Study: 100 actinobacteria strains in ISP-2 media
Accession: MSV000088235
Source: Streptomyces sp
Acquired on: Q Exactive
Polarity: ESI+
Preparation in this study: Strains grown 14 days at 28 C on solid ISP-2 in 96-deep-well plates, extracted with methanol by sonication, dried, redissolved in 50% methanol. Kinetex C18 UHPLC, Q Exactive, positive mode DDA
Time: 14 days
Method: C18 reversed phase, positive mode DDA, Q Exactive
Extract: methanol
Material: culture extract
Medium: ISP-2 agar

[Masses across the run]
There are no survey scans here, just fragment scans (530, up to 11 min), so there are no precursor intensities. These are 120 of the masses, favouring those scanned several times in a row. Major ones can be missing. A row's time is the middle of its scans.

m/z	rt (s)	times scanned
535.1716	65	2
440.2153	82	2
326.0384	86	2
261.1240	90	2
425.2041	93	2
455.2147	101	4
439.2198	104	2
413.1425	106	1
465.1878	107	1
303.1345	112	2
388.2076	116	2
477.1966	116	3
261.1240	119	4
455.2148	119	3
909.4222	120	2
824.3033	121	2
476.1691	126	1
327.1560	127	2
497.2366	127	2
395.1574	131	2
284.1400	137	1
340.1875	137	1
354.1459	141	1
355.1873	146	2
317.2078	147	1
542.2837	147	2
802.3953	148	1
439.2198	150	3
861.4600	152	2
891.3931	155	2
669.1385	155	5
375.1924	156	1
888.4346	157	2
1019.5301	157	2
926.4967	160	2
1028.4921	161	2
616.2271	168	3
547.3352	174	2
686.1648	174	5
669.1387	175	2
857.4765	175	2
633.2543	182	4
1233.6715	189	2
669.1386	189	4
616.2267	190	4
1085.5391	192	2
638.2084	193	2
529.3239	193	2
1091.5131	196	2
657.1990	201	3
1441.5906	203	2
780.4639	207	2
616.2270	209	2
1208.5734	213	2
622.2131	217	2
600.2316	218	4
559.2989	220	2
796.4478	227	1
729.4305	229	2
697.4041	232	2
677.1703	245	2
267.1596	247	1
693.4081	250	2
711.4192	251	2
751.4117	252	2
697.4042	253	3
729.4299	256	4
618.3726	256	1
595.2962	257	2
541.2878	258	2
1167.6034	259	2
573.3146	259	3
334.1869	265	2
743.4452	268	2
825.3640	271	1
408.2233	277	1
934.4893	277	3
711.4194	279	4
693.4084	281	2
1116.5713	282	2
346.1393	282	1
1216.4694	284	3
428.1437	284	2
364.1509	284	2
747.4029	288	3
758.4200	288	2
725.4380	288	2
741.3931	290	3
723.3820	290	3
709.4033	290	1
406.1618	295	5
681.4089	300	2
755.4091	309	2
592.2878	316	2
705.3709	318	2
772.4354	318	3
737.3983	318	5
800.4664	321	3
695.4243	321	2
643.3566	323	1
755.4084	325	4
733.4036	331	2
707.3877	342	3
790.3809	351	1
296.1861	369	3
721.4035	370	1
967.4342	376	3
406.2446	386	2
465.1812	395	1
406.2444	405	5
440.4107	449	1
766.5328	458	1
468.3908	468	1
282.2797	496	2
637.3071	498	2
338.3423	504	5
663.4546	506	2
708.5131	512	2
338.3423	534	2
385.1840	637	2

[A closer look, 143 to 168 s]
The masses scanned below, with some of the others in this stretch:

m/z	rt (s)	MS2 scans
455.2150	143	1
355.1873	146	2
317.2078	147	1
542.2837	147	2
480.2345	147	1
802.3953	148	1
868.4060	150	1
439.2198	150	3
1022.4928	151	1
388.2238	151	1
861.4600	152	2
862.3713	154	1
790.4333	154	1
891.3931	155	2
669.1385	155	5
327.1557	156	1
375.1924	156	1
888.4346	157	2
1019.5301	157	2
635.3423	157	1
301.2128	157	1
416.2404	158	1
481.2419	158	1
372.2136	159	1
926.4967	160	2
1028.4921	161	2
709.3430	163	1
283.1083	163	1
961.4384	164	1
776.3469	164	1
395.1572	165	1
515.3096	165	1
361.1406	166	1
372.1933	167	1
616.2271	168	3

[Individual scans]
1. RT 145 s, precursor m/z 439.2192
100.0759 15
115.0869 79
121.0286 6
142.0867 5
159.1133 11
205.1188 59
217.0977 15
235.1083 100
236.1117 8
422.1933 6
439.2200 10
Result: Formula candidates: C20H31N4O7+ 0.86. If right, neutral C20H30N4O7, [M+H]+. Assuming C20H31N4O7+: peaks explained: 422.1933 C20H28N3O7+, 235.1083 C12H15N2O3+, 217.0977 C12H13N2O2+, 205.1188 C8H17N2O4+, 159.1133 C7H15N2O2+, 142.0867 C7H12NO2+, 121.0286 C7H5O2+, 115.0869 C5H11N2O+, 100.0759 C5H10NO+.

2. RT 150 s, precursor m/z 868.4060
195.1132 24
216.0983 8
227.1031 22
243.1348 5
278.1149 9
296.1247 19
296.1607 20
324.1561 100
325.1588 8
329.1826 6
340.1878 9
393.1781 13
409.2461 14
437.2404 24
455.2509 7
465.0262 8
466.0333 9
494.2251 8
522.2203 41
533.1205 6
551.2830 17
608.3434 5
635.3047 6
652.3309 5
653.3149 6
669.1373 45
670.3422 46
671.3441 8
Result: Tentative composition C37H58N9O15+. A better scan would help confirm this. (p = 0.77).
Assigned peaks:
m/z 533.1205 C16H21N8O13+
m/z 195.1132 C10H15N2O2+

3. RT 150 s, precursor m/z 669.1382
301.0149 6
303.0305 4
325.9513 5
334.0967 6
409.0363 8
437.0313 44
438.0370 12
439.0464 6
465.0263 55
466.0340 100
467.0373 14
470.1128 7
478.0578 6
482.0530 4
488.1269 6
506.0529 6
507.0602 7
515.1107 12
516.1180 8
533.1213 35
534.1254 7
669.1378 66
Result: Formula candidates: C31H29N2O13S+ 0.21.

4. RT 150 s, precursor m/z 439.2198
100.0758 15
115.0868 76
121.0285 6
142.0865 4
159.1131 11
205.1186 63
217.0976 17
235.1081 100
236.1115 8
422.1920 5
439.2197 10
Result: Low-mass fragments fit 115.0868 C5H11N2O+, 100.0758 C5H10NO+. Formula candidates: C20H31N4O7+ 0.45; C18H36N2O8P+ 0.09; C23H32N2NaO5+ 0.08.

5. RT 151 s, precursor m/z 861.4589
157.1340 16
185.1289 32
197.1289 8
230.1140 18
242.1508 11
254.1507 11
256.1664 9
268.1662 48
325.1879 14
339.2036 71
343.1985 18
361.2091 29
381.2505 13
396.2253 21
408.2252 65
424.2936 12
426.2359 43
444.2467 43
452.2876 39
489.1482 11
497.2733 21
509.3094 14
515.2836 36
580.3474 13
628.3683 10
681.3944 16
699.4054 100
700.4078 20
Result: Neutral losses: C6H10O5 to 699.4054, C6H12O6 to 681.3944. Low-mass fragments fit 157.1340 C8H17N2O+.

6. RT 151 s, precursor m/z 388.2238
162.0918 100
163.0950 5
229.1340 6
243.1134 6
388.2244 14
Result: Formula candidates: C21H30N3O4+ 0.35.

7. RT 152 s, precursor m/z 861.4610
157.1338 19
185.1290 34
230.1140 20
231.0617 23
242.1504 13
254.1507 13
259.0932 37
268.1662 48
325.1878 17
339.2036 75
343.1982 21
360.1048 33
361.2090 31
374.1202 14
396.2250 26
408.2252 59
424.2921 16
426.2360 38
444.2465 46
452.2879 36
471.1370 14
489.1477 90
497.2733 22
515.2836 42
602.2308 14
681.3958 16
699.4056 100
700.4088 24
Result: Neutral losses: C6H10O5 to 699.4056, C6H12O6 to 681.3958. Low-mass fragments fit 157.1338 C8H17N2O+.

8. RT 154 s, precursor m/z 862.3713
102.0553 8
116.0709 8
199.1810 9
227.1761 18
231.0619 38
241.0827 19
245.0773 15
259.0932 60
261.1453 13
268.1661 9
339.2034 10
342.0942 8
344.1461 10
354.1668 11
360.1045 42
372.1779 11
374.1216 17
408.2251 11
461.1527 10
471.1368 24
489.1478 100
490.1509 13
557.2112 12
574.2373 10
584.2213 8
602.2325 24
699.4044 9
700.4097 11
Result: Low-mass fragments fit 116.0709 C5H10NO2+, 102.0553 C4H8NO2+.

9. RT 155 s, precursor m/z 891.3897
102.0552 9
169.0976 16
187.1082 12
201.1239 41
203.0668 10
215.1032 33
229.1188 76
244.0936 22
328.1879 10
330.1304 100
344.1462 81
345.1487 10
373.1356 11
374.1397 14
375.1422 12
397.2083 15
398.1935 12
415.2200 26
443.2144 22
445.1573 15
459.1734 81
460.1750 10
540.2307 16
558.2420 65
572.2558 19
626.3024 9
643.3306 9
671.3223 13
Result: Low-mass fragments fit 102.0552 C4H8NO2+.

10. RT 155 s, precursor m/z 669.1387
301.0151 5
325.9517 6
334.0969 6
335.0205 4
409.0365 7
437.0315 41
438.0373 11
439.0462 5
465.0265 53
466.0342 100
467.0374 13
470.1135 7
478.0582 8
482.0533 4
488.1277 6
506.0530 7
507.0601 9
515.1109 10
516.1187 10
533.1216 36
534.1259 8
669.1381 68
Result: Formula candidates: C31H29N2O13S+ 0.11.

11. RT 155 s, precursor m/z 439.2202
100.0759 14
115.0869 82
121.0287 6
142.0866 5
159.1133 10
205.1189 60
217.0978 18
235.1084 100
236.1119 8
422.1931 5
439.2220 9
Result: Low-mass fragments fit 142.0866 C7H12NO2+, 115.0869 C5H11N2O+, 100.0759 C5H10NO+. Formula candidates: C20H31N4O7+ 0.30; C18H36N2O8P+ 0.09.

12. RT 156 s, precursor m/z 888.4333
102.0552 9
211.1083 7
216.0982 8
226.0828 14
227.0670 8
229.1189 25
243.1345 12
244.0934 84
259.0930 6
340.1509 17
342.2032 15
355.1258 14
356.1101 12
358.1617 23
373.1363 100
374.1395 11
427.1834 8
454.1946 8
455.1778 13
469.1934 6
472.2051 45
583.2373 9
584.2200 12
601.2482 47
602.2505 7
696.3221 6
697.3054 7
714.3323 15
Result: Low-mass fragments fit 102.0552 C4H8NO2+.

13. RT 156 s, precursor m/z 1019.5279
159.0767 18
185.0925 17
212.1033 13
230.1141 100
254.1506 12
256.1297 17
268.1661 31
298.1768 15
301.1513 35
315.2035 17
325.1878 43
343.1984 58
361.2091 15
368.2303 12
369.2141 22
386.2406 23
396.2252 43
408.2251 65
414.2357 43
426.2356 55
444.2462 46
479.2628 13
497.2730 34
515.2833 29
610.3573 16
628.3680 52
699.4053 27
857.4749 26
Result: Neutral losses: C6H10O5 to 857.4749.

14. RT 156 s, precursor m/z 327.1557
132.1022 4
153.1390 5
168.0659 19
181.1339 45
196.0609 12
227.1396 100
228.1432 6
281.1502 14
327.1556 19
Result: Likely formula C15H22N2O6 ([M+H]+, ion C15H23N2O6+). (p = 0.86). Likely class: Carboxylic acids and derivatives.
Assigned peaks:
m/z 327.1556 C15H23N2O6+ precursor
m/z 281.1502 C14H21N2O4+ (CH2O2 lost)
m/z 227.1396 C11H19N2O3+
m/z 196.0609 C9H10NO4+
m/z 181.1339 C10H17N2O+
m/z 168.0659 C8H10NO3+
m/z 153.1390 C9H17N2+
m/z 132.1022 C6H14NO2+

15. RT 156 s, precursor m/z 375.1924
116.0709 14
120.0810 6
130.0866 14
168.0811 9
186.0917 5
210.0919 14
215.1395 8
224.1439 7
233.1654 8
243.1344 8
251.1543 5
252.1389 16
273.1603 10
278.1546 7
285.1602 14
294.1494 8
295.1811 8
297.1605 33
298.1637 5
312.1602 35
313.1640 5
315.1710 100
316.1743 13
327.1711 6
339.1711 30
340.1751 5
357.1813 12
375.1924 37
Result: Likely formula C20H26N2O5 ([M+H]+, ion C20H27N2O5+). (p = 0.85).
Assigned peaks:
m/z 375.1924 C20H27N2O5+ precursor
m/z 357.1813 C20H25N2O4+ (H2O lost)
m/z 339.1711 C20H23N2O3+ (2 H2O lost)
m/z 327.1711 C19H23N2O3+ (CH4O2 lost)
m/z 315.1710 C18H23N2O3+ (C2H4O2 lost)
m/z 312.1602 C19H22NO3+ (CH5NO2 lost)
m/z 297.1605 C18H21N2O2+ (C2H6O3 lost)
m/z 295.1811 C19H23N2O+ (CH4O4 lost)
m/z 294.1494 C19H20NO2+
m/z 285.1602 C17H21N2O2+ (C3H6O3 lost)
m/z 278.1546 C19H20NO+
m/z 273.1603 C16H21N2O2+
m/z 252.1389 C17H18NO+
m/z 251.1543 C17H19N2+
m/z 243.1344 C11H19N2O4+
m/z 233.1654 C14H21N2O+
m/z 224.1439 C16H18N+
m/z 215.1395 C10H19N2O3+
m/z 210.0919 C14H12NO+
m/z 186.0917 C12H12NO+
m/z 168.0811 C12H10N+
m/z 130.0866 C6H12NO2+
m/z 120.0810 C8H10N+
m/z 116.0709 C5H10NO2+

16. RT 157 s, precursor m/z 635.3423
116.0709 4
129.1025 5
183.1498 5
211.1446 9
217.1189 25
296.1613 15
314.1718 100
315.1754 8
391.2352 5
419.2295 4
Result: Likely formula C30H46N6O9 ([M+H]+, ion C30H47N6O9+). (p = 0.91). Likely class: Polypeptides.
Candidates for C30H46N6O9 [M+H]+, with the chance of each:
CC(C)CC(NC(=O)C1CCCN1C(=O)C1CCC(=O)N1)C(=O)N1CCCC1C(=O)N1CCCC1C(=O)NC(C(=O)O)C(C)O (in silico) (0.13)
CCC(C)C(NC(=O)C1CCCN1C(=O)C1CCC(=O)N1)C(=O)N1CCCC1C(=O)N1CCCC1C(=O)NC(C(=O)O)C(C)O (in silico) (0.03)
other (0.84)
Assigned peaks:
m/z 391.2352 C20H31N4O4+
m/z 314.1718 C14H24N3O5+
m/z 296.1613 C14H22N3O4+
m/z 211.1446 C11H19N2O2+
m/z 183.1498 C10H19N2O+
m/z 129.1025 C6H13N2O+
m/z 116.0709 C5H10NO2+

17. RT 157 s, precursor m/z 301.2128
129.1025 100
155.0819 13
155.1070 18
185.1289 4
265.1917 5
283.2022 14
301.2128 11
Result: Likely formula C15H28N2O4 ([M+H]+, ion C15H29N2O4+). (p = 0.90). Likely class: Carboxylic acids and derivatives.
Assigned peaks:
m/z 301.2128 C15H29N2O4+ precursor
m/z 283.2022 C15H27N2O3+ (H2O lost)
m/z 265.1917 C15H25N2O2+ (2 H2O lost)
m/z 185.1289 C9H17N2O2+
m/z 155.1070 C9H15O2+
m/z 155.0819 C7H11N2O2+
m/z 129.1025 C6H13N2O+

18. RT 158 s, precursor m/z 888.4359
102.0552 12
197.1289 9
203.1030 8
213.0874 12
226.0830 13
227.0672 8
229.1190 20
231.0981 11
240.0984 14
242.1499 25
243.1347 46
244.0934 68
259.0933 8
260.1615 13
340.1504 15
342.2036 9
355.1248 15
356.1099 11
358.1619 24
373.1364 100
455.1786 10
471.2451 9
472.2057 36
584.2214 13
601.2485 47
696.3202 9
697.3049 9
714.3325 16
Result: Low-mass fragments fit 102.0552 C4H8NO2+.

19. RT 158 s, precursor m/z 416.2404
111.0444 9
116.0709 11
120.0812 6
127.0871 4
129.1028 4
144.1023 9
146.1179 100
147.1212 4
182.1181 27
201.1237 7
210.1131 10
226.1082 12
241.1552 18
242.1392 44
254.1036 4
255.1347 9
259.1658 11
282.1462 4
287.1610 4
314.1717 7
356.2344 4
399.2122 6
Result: Low-mass fragments fit 146.1179 C7H16NO2+, 144.1023 C7H14NO2+, 120.0812 C8H10N+, 116.0709 C5H10NO2+, 111.0444 C6H7O2+. Formula candidates: C19H34N3O7+ 0.34.

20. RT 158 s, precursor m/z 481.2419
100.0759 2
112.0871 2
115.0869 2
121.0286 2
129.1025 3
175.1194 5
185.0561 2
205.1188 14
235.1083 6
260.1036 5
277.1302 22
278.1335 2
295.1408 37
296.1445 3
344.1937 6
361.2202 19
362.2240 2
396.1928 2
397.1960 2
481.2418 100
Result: Low-mass fragments fit 129.1025 C6H13N2O+, 100.0759 C5H10NO+.

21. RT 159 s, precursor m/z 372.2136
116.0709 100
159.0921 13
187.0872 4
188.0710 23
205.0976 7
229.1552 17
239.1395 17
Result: Formula candidates: C17H30N3O6+ 0.81. If right, neutral C17H29N3O6, [M+H]+. Assuming C17H30N3O6+: fragments: 239.1395 C12H19N2O3+, 229.1552 C11H21N2O3+, 188.0710 C11H10NO2+, 187.0872 C11H11N2O+, 159.0921 C10H11N2+, 116.0709 C5H10NO2+.

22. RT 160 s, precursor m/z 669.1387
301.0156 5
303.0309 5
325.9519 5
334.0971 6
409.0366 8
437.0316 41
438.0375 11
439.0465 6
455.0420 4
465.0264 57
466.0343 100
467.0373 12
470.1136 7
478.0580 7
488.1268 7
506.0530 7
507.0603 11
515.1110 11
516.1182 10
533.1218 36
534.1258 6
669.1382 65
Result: Formula candidates: C31H29N2O13S+ 0.22.

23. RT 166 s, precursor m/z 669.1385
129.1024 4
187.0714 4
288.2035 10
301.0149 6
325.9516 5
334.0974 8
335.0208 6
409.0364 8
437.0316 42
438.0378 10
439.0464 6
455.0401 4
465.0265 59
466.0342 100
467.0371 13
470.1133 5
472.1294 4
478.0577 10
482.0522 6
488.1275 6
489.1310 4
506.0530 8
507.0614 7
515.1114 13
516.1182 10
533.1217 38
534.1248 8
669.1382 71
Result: Formula candidates: C31H29N2O13S+ 0.20.

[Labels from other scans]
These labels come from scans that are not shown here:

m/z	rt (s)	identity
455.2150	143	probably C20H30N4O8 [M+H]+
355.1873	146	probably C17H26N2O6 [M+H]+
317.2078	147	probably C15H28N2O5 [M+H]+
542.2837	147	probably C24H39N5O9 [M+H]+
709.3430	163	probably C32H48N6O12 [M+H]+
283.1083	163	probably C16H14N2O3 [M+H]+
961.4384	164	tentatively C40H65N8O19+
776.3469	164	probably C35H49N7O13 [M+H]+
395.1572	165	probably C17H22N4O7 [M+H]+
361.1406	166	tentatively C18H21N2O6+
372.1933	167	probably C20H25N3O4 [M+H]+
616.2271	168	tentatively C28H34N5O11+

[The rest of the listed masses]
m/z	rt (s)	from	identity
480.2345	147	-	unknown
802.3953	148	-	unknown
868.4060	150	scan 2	tentatively C37H58N9O15+
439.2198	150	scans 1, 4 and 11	unknown
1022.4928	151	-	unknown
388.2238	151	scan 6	unknown
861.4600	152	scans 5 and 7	unknown
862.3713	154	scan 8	unknown
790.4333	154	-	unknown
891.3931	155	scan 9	unknown
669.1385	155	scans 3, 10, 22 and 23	unknown
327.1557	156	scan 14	probably C15H22N2O6 [M+H]+
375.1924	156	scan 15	probably C20H26N2O5 [M+H]+
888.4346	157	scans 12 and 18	unknown
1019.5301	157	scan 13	unknown
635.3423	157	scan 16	probably C30H46N6O9 [M+H]+
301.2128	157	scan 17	probably C15H28N2O4 [M+H]+
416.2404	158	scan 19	unknown
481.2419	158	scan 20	unknown
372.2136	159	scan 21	unknown
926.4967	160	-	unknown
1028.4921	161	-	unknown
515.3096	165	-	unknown